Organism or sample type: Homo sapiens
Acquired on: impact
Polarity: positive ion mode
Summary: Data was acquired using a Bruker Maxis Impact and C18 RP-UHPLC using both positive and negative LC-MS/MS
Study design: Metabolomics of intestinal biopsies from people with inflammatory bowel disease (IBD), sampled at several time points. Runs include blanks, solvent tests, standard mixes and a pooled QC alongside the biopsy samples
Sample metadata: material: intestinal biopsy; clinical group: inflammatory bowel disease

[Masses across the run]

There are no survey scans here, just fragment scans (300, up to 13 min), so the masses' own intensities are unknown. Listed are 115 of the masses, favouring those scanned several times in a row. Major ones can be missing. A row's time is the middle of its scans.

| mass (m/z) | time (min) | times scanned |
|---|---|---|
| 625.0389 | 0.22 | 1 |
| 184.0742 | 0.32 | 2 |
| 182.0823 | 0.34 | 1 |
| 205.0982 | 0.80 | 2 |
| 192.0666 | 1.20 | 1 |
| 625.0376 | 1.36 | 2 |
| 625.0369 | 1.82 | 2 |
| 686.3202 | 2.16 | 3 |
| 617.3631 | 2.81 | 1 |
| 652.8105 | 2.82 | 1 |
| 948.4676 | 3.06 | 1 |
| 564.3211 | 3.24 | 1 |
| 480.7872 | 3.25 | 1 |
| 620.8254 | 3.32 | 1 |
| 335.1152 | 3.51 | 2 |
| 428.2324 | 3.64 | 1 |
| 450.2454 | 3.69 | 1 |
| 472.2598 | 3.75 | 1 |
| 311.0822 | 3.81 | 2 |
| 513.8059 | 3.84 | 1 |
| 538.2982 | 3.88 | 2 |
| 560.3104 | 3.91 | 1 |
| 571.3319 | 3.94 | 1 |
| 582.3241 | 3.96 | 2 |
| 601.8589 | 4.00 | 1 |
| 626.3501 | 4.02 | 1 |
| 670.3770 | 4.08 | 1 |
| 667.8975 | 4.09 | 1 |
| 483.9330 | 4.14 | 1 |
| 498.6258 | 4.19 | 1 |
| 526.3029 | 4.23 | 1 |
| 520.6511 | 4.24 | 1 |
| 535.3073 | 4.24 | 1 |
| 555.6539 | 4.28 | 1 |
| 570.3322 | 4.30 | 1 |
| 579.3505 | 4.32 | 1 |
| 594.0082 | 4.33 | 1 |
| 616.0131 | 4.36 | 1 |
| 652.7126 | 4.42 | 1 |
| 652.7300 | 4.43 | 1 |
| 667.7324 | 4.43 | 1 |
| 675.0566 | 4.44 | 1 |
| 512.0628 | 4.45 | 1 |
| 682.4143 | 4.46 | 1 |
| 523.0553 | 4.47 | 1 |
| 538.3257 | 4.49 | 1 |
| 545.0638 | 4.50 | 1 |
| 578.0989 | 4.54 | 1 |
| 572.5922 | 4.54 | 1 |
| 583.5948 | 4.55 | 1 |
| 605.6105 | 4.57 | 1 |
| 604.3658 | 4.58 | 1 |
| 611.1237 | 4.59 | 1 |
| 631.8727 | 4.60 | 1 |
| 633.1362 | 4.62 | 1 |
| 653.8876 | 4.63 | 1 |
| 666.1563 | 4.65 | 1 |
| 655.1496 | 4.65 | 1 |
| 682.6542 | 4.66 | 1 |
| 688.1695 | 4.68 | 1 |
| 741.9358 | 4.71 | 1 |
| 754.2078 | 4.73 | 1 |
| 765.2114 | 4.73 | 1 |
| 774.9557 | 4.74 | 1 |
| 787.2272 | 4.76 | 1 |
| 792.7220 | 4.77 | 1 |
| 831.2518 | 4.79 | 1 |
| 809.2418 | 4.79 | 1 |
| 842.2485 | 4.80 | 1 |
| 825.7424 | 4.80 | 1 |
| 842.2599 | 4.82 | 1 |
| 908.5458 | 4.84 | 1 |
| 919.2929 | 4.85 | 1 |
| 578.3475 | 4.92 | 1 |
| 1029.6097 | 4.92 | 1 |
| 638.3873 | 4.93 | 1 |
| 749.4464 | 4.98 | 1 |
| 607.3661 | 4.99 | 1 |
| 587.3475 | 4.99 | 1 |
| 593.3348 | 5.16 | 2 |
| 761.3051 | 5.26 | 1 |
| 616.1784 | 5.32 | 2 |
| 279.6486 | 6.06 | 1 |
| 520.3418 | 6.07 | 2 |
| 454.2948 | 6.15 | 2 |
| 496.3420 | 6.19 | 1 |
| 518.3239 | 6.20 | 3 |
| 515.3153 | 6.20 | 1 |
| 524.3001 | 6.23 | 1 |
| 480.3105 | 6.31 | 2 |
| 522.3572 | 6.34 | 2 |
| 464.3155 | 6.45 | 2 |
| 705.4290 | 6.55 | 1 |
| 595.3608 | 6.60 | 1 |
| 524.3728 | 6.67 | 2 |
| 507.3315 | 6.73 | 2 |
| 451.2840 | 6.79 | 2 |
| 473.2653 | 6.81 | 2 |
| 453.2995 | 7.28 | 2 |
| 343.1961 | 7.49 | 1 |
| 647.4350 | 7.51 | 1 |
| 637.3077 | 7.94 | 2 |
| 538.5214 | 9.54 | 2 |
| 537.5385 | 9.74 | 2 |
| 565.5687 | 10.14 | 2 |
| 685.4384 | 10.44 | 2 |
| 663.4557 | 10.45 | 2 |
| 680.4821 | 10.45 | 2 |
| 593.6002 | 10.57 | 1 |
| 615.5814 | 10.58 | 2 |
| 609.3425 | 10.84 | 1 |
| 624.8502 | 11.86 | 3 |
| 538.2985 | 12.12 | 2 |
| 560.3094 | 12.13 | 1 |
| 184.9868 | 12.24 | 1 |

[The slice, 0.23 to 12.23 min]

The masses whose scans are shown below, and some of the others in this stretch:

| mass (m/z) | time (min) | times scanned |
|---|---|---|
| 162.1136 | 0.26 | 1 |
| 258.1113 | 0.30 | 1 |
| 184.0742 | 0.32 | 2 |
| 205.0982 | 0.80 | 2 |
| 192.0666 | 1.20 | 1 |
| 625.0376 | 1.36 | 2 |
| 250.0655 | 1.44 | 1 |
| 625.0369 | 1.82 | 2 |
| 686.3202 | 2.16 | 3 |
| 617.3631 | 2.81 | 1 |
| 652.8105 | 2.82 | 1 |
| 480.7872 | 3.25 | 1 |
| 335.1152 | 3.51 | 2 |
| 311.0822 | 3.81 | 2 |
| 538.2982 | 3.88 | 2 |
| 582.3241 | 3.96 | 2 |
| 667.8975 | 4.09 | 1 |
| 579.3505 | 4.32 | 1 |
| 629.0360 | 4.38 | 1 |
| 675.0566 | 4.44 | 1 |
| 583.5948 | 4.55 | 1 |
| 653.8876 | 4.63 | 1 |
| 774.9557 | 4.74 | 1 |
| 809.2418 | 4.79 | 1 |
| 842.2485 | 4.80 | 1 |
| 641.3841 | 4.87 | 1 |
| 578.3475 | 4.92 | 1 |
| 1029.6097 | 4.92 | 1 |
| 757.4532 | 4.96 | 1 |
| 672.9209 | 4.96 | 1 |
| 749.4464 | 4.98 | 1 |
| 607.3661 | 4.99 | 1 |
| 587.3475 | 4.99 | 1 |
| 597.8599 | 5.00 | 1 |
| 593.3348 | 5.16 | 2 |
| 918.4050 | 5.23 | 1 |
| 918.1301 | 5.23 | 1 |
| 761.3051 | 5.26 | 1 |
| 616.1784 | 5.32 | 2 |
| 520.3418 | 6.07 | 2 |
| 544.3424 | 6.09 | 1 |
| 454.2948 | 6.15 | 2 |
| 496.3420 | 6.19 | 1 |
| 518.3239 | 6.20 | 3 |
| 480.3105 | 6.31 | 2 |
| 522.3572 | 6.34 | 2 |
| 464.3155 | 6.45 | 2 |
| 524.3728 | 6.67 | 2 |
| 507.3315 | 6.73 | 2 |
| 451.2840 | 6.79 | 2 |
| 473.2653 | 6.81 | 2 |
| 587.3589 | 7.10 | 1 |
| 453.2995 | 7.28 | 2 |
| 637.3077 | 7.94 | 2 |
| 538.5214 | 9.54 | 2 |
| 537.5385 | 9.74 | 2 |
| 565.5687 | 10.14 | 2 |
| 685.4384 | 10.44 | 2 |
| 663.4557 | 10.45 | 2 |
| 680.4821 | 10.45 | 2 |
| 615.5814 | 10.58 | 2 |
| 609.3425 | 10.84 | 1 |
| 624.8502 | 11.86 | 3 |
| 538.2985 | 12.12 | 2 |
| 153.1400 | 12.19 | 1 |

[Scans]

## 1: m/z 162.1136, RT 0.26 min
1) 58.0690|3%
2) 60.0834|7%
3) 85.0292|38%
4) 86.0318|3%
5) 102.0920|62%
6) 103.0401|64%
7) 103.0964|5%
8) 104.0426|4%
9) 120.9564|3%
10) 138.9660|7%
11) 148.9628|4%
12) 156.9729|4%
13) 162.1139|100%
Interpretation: The ion is C7H16NO3+.
Peaks:
162.1139 precursor
103.0401 C4H7O3+ (loss of C3H9N)
102.0920 C5H12NO+ (loss of C2H4O2)
85.0292 C4H5O2+

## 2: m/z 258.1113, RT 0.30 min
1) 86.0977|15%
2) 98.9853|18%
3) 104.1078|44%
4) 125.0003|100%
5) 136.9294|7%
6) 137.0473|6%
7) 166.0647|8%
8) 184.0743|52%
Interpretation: Neutral formula C8H20NO6P ([M+H]+); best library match Glycero-3-phosphocholine, SMILES P(=O)([O-])(OCC[N+](C)(C)C)OCC(O)CO. The isomer LPE O-3:0 (CCCOCC(O)COP(=O)(O)OCCN) fits about as well. Compound class: Lipids and lipid-like molecules / Glycerophospholipids.
Peaks:
184.0743 C5H15NO4P+ (loss of C3H6O2)
166.0647 C5H13NO3P+ (loss of C3H8O3)
125.0003 C2H6O4P+ (loss of C6H15NO2)
104.1078 C5H14NO+ (loss of C3H7O5P)
98.9853 H4O4P+ (loss of C8H17NO2)
86.0977 C5H12N+ (loss of C3H9O6P)

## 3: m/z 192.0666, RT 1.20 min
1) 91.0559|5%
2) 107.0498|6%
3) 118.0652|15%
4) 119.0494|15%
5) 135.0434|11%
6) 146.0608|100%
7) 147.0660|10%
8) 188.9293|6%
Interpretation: Level 2: 5-hydroxyindole-3-acetic acid | C10H9NO3 | [M+H]+ | O=C(O)Cc1c[nH]c2ccc(O)cc12. (Indoles and derivatives).
Peaks:
146.0608 C9H8NO+ (loss of CH2O2)
119.0494 C8H7O+ (loss of C2H3NO2)
118.0652 C8H8N+ (loss of C2H2O3)
91.0559 C7H7+ (loss of C3H3NO3)

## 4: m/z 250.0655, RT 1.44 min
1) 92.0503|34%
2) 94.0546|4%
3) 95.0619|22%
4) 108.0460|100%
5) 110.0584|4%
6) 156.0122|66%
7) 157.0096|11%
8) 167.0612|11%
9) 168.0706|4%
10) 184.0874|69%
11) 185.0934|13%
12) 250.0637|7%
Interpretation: Best structure, with high confidence: Sulfapyridine, Nc1ccc(S(=O)(=O)Nc2ccccn2)cc1 (C11H11N3O2S, [M+H]+). Class: Benzene and substituted derivatives.
Structure candidates for C11H11N3O2S [M+H]+, most likely first:
Sulfapyridine, Nc1ccc(S(=O)(=O)Nc2ccccn2)cc1: 99%
not listed: 1%
Peaks:
250.0637 precursor
184.0874 C11H10N3+ (loss of H2O2S)
167.0612 C11H7N2+
156.0122 C6H6NO2S+ (piece *S(=O)(=O)c1ccc(N)cc1)
108.0460 C6H6NO+ (loss of C5H6N2OS)
95.0619 C5H7N2+ (piece *Nc1ccccn1)
92.0503 C6H6N+ (piece *c1ccc(N)cc1)

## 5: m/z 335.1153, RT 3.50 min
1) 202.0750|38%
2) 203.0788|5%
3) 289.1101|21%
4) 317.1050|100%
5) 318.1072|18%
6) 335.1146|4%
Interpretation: Likely formula C18H14N4O3 ([M+H]+, ion C18H15N4O3+).
Structure candidates for C18H14N4O3 [M+H]+, most likely first:
N=c1ccccn1-c1ccc(N=Nc2ccc(O)c(C(=O)O)c2)cc1: 41%
not listed: 59%
Peaks:
335.1146 precursor
317.1050 C18H13N4O2+ (loss of H2O)
289.1101 C17H13N4O+ (loss of CH2O2)
202.0750 C11H10N2O2+•

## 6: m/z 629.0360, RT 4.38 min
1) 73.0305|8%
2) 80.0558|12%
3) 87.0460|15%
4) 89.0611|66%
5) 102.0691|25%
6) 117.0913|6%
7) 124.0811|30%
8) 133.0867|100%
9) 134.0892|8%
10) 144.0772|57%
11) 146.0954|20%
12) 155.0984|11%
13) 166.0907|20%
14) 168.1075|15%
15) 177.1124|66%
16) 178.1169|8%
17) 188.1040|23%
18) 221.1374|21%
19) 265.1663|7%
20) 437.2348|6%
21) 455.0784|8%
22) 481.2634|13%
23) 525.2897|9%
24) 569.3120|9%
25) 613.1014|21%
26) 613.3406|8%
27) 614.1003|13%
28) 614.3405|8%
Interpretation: Formula C21H16BrF3N8O7 ([M+H]+), rings plus double bonds: 16. No structure assigned.
Peaks:
188.1040 C7H14N3O3+
117.0913 C6H13O2+
89.0611 C4H9O2+

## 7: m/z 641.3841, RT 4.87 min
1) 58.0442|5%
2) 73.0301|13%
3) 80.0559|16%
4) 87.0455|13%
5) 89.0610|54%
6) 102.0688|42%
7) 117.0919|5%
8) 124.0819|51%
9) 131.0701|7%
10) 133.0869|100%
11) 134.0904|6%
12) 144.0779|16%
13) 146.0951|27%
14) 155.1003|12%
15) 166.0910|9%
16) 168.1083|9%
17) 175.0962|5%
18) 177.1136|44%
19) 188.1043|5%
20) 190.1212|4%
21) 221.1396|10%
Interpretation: Small ions: 117.0919 C6H13O2+, 89.0610 C4H9O2+, 87.0455 C4H7O2+.

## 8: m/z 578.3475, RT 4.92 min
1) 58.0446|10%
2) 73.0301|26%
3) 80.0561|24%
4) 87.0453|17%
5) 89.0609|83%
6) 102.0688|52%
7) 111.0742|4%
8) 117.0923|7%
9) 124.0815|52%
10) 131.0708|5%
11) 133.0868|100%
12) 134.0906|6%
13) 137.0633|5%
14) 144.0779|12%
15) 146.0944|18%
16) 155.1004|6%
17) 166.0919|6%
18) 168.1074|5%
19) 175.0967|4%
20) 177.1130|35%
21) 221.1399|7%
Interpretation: Small ions: 117.0923 C6H13O2+, 89.0609 C4H9O2+, 87.0453 C4H7O2+.

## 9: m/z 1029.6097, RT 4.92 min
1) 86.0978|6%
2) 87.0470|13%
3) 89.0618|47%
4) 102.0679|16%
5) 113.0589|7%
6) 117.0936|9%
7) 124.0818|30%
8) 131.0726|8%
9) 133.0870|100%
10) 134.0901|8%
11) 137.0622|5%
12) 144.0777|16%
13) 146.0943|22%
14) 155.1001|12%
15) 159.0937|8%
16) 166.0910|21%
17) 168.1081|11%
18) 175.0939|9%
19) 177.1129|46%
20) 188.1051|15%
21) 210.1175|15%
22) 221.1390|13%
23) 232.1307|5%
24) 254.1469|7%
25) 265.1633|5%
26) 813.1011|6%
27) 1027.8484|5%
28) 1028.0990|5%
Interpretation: Small ions: 86.0978 C5H12N+.

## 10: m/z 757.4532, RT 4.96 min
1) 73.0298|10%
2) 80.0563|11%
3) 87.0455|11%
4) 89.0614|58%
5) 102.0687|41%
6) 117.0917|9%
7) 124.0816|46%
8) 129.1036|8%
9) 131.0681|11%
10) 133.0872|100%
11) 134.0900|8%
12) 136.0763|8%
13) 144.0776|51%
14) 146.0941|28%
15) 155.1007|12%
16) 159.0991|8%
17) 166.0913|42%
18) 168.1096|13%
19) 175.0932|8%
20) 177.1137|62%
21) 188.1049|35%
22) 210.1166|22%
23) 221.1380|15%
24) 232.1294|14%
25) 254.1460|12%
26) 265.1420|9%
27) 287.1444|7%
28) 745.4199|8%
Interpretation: Small ions: 129.1036 C6H13N2O+.

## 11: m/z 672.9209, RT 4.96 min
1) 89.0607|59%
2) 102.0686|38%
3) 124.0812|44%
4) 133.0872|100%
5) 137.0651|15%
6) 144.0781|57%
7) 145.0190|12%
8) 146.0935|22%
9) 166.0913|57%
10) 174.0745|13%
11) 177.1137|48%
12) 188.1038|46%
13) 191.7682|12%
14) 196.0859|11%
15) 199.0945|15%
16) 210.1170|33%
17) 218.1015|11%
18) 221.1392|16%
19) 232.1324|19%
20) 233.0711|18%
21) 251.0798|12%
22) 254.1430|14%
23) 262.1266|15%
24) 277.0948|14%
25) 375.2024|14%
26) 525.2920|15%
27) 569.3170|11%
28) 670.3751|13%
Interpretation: Small ions: 146.0935 C5H12N3O2+, 89.0607 C4H9O2+.

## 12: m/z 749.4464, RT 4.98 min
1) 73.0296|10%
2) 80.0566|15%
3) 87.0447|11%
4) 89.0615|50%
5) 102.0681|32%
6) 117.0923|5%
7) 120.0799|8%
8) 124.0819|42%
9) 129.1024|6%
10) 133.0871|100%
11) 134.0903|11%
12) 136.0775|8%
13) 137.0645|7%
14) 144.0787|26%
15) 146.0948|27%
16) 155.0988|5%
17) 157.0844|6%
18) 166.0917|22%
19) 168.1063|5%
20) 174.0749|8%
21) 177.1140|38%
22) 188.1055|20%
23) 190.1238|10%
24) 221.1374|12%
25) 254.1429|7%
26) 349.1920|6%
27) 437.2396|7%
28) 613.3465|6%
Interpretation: Small ions: 136.0775 C8H10NO+, 117.0923 C6H13O2+, 87.0447 C4H7O2+, 73.0296 C3H5O2+.

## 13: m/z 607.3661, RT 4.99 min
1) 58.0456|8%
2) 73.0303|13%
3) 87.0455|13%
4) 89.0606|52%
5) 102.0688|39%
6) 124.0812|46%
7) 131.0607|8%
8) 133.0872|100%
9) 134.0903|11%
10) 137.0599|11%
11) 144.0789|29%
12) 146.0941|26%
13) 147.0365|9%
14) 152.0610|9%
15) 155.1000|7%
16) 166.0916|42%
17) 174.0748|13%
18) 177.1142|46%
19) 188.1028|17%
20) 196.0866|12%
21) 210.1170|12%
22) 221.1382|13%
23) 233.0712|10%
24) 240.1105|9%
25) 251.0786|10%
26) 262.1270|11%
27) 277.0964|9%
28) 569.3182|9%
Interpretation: Small ions: 89.0606 C4H9O2+.

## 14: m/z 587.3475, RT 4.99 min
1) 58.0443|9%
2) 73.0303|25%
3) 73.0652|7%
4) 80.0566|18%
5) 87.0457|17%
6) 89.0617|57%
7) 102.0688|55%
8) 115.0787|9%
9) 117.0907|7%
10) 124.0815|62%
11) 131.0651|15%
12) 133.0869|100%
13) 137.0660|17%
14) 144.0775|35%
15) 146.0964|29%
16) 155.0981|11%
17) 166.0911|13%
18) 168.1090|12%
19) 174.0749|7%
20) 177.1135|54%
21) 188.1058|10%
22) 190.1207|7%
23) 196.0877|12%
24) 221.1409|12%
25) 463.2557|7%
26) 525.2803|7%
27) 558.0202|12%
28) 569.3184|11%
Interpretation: Small ions: 73.0652 C4H9O+.

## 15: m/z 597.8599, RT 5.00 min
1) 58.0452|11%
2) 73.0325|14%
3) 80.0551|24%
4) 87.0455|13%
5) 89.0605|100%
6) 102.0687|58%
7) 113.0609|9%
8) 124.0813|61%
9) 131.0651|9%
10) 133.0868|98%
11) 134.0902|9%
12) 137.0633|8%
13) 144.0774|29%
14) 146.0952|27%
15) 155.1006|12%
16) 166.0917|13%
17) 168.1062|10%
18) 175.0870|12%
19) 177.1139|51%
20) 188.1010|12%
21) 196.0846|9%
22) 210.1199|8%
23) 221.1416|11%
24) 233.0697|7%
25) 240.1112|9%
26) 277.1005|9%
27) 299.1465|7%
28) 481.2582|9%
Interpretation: Small ions: 113.0609 C6H9O2+, 89.0605 C4H9O2+.

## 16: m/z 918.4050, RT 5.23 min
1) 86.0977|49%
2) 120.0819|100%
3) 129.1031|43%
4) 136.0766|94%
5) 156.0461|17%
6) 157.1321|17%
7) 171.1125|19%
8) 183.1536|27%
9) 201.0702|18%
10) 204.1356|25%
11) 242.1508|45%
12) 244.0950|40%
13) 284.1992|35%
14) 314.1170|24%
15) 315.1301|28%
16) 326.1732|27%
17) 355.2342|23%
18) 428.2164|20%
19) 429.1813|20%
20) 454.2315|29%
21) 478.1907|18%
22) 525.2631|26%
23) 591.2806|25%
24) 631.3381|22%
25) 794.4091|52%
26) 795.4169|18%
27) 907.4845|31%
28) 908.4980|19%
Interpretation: Small ions: 136.0766 C8H10NO+, 129.1031 C6H13N2O+, 120.0819 C8H10N+, 86.0977 C5H12N+.

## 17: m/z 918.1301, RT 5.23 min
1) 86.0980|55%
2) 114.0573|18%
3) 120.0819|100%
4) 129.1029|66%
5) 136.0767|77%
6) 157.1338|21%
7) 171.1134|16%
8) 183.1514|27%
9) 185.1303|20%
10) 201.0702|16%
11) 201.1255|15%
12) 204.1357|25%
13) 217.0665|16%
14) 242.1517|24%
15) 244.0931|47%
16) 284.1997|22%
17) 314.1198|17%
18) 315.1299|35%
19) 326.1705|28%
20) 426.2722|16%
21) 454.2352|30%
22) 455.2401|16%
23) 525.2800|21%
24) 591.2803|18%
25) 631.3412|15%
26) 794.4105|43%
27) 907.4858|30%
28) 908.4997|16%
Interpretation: Small ions: 136.0767 C8H10NO+, 120.0819 C8H10N+.

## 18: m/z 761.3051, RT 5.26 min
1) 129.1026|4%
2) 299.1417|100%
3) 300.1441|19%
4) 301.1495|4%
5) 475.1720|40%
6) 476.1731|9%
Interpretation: [M+H]+ of C39H44N4O12; a weak lead is Bilirubin glucuronide, C=CC1=C(C)C(=Cc2[nH]c(Cc3[nH]c(C=C4NC(=O)C(C)=C4C=C)c(C)c3CCC(=O)O)c(CCC(=O)OC3OC(C(=O)O)C(O)C(O)C3O)c2C)NC1=O or something close to it. Class: Tetrapyrroles and derivatives.
Structure candidates for C39H44N4O12 [M+H]+, most likely first:
Bilirubin glucuronide, C=CC1=C(C)C(=Cc2[nH]c(Cc3[nH]c(C=C4NC(=O)C(C)=C4C=C)c(C)c3CCC(=O)O)c(CCC(=O)OC3OC(C(=O)O)C(O)C(O)C3O)c2C)NC1=O: 23%
mono(glucosyluronic acid)bilirubin, C=CC1=C(C)C(=Cc2[nH]c(Cc3[nH]c(C=C4NC(=O)C(C)=C4C=C)c(C)c3CCC(=O)OC3OC(C(=O)O)C(O)C(O)C3O)c(CCC(=O)O)c2C)NC1=O: 21%
C=CC1=C(C)C(=Cc2[nH]c(Cc3[nH]c(C=C4NC(=O)C(C)=C4C=C)c(C)c3CCC(=O)O)c(CCC(=O)OC3C(O)C(O)OC(C(=O)O)C3O)c2C)NC1=O: 3%
C=CC1=C(C)C(=Cc2[nH]c(Cc3[nH]c(C=C4NC(=O)C(C)=C4C=C)c(C)c3CCC(=O)O)c(CCC(=O)OC3C(O)OC(C(=O)O)C(O)C3O)c2C)NC1=O: 3%
not listed: 50%
Peaks:
475.1720 C18H27N4O11+
299.1417 C17H19N2O3+
129.1026 C6H13N2O+

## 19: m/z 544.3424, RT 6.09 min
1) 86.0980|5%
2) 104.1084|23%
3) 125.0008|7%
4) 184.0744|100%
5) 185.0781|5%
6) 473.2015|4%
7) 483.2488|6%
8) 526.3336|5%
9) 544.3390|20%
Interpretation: Level 3: LPC 20:4 | C28H50NO7P | [M+H]+.
Peaks:
544.3390 precursor
526.3336 C28H49NO6P+ (loss of H2O)
184.0744 C5H15NO4P+
125.0008 C2H6O4P+
104.1084 C5H14NO+
86.0980 C5H12N+

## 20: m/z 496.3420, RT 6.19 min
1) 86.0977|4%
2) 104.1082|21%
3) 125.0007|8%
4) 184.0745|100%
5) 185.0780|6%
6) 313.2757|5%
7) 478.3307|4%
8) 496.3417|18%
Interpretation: Fragments are those of a lysophosphatidylcholine. Mass fits LPC 16:0, C24H50NO7P, as [M+H]+.
Peaks:
496.3417 precursor
313.2757 C19H37O3+ (loss of C5H14NO4P)
184.0745 C5H15NO4P+
125.0007 C2H6O4P+
104.1082 C5H14NO+
86.0977 C5H12N+

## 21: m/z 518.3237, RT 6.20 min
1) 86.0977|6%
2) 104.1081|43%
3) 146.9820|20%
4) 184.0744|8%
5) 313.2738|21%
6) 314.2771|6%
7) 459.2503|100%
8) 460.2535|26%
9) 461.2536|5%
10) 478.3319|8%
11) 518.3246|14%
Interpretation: Comes out with scan 20, and the two masses fit one molecule, C24H50NO7P, as [M+H]+ there and [M+Na]+ here. Tentatively the lipid LPC 16:0 (C24H50NO7P, [M+Na]+). A better scan would help confirm this.
Peaks:
518.3246 precursor
459.2503 C21H41NaO7P+ (loss of C3H9N)
146.9820 C2H5NaO4P+
104.1081 C5H14NO+
86.0977 C5H12N+

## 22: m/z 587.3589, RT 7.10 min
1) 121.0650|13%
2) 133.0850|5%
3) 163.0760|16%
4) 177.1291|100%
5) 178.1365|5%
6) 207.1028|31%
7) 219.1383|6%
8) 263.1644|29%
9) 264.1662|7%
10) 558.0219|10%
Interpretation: Level 2: C34H50O8 | [M+H]+ | Cc1cc(CCC(=O)OCCOCCOCCOC(=O)CCc2cc(C)c(O)c(C(C)(C)C)c2)cc(C(C)(C)C)c1O.
Peaks:
207.1028 C12H15O3+
177.1291 C12H17O+ (piece *Cc1cc(C)c(O)c(C(C)(C)C)c1)
163.0760 C10H11O2+
121.0650 C8H9O+

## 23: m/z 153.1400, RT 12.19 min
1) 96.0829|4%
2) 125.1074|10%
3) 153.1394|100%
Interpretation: Ion formula probably C9H17N2+. A better scan would help confirm this.
Peaks:
153.1394 precursor
125.1074 C7H13N2+ (loss of C2H4)

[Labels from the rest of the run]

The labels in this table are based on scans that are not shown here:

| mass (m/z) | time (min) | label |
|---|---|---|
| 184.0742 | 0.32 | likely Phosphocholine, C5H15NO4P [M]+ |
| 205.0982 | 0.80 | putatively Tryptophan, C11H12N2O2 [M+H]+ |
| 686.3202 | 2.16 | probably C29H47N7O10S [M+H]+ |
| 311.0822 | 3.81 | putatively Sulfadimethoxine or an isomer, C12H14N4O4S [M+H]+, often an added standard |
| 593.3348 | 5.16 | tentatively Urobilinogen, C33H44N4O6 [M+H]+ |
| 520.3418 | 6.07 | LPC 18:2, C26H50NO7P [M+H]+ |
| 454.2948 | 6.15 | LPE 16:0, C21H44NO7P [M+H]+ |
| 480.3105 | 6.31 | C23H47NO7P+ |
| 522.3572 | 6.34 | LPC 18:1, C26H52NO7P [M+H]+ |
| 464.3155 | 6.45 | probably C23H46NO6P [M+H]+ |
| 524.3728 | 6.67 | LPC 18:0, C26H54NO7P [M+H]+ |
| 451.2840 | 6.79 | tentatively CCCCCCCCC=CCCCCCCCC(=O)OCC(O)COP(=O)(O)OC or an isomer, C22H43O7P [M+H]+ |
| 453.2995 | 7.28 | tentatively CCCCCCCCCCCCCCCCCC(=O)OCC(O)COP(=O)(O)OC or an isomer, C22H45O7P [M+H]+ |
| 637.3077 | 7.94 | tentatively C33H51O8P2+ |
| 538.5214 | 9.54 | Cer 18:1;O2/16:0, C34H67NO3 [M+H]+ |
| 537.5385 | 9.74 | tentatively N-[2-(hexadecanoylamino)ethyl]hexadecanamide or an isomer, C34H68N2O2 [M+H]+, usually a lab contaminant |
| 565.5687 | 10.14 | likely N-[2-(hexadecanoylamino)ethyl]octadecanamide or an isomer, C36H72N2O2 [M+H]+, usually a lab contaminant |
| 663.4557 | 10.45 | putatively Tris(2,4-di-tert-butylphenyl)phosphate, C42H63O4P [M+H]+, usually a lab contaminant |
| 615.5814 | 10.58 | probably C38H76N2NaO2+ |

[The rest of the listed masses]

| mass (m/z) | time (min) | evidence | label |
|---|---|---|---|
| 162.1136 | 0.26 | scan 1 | C7H16NO3+ |
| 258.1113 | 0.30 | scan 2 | putatively Glycero-3-phosphocholine or an isomer, C8H20NO6P [M+H]+ |
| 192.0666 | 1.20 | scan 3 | putatively 5-hydroxyindole-3-acetic acid, C10H9NO3 [M+H]+ |
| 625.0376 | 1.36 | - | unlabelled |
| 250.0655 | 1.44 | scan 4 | Sulfapyridine, C11H11N3O2S [M+H]+, often an added standard |
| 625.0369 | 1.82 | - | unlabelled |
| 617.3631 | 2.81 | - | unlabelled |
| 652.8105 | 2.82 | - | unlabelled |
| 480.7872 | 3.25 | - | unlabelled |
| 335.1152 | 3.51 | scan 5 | probably C18H14N4O3 [M+H]+ |
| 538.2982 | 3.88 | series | probably a PEG-type polymer or detergent, one of a series 44.026 Da apart in neutral mass |
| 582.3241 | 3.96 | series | probably a PEG-type polymer or detergent, one of a series 44.026 Da apart in neutral mass |
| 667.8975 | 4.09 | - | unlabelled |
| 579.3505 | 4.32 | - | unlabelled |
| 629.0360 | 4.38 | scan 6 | probably C21H16BrF3N8O7 [M+H]+ |
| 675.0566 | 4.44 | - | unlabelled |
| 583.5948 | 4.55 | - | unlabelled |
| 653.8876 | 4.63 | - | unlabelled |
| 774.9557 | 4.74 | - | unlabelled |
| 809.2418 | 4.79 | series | probably a PEG-type polymer or detergent, one of a series 44.026 Da apart in neutral mass |
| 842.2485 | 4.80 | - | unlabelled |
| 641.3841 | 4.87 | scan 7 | unlabelled |
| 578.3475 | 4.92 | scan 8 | unlabelled |
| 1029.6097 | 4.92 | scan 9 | unlabelled |
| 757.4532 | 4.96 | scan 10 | unlabelled |
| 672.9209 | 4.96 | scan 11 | unlabelled |
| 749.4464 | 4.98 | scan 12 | unlabelled |
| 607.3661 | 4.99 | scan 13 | unlabelled |
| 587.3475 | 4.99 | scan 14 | unlabelled |
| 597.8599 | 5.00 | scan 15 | unlabelled |
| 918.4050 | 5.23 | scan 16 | unlabelled |
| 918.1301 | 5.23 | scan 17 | unlabelled |
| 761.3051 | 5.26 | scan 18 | tentatively Bilirubin glucuronide or an isomer, C39H44N4O12 [M+H]+ |
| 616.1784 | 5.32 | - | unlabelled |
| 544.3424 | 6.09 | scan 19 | LPC 20:4, C28H50NO7P [M+H]+ |
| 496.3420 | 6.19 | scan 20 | LPC 16:0, C24H50NO7P [M+H]+ |
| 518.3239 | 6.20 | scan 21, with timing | probably [M+Na]+ of the molecule that gives 496.3420 (LPC 16:0) |
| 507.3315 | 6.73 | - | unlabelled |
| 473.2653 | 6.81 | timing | probably [M+Na]+ of the molecule that gives 451.2840 (tentatively CCCCCCCCC=CCCCCCCCC(=O)OCC(O)COP(=O)(O)OC or an isomer) |
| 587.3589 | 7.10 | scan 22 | putatively Cc1cc(CCC(=O)OCCOCCOCCOC(=O)CCc2cc(C)c(O)c(C(C)(C)C)c2)cc(C(C)(C)C)c1O, C34H50O8 [M+H]+, usually a lab contaminant |
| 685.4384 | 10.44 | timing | probably [M+Na]+ of the molecule that gives 663.4557 (putatively Tris(2,4-di-tert-butylphenyl)phosphate), usually a lab contaminant |
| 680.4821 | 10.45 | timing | probably [M+NH4]+ of the molecule that gives 663.4557 (putatively Tris(2,4-di-tert-butylphenyl)phosphate), usually a lab contaminant |
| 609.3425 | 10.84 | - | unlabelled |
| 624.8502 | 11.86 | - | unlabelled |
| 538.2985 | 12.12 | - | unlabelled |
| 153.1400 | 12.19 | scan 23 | tentatively C9H17N2+ |

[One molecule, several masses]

- At 6.19 min, 2 masses probably come from one molecule, LPC 16:0 (C24H50NO7P): 496.3420 [M+H]+ and 518.3239 [M+Na]+.
- At 6.79 min, 2 masses probably come from one molecule, tentatively CCCCCCCCC=CCCCCCCCC(=O)OCC(O)COP(=O)(O)OC or an isomer (C22H43O7P): 451.2840 [M+H]+ and 473.2653 [M+Na]+.
- At 10.45 min, 3 masses probably come from one molecule, putatively Tris(2,4-di-tert-butylphenyl)phosphate (C42H63O4P), usually a lab contaminant: 663.4557 [M+H]+, 685.4384 [M+Na]+ and 680.4821 [M+NH4]+.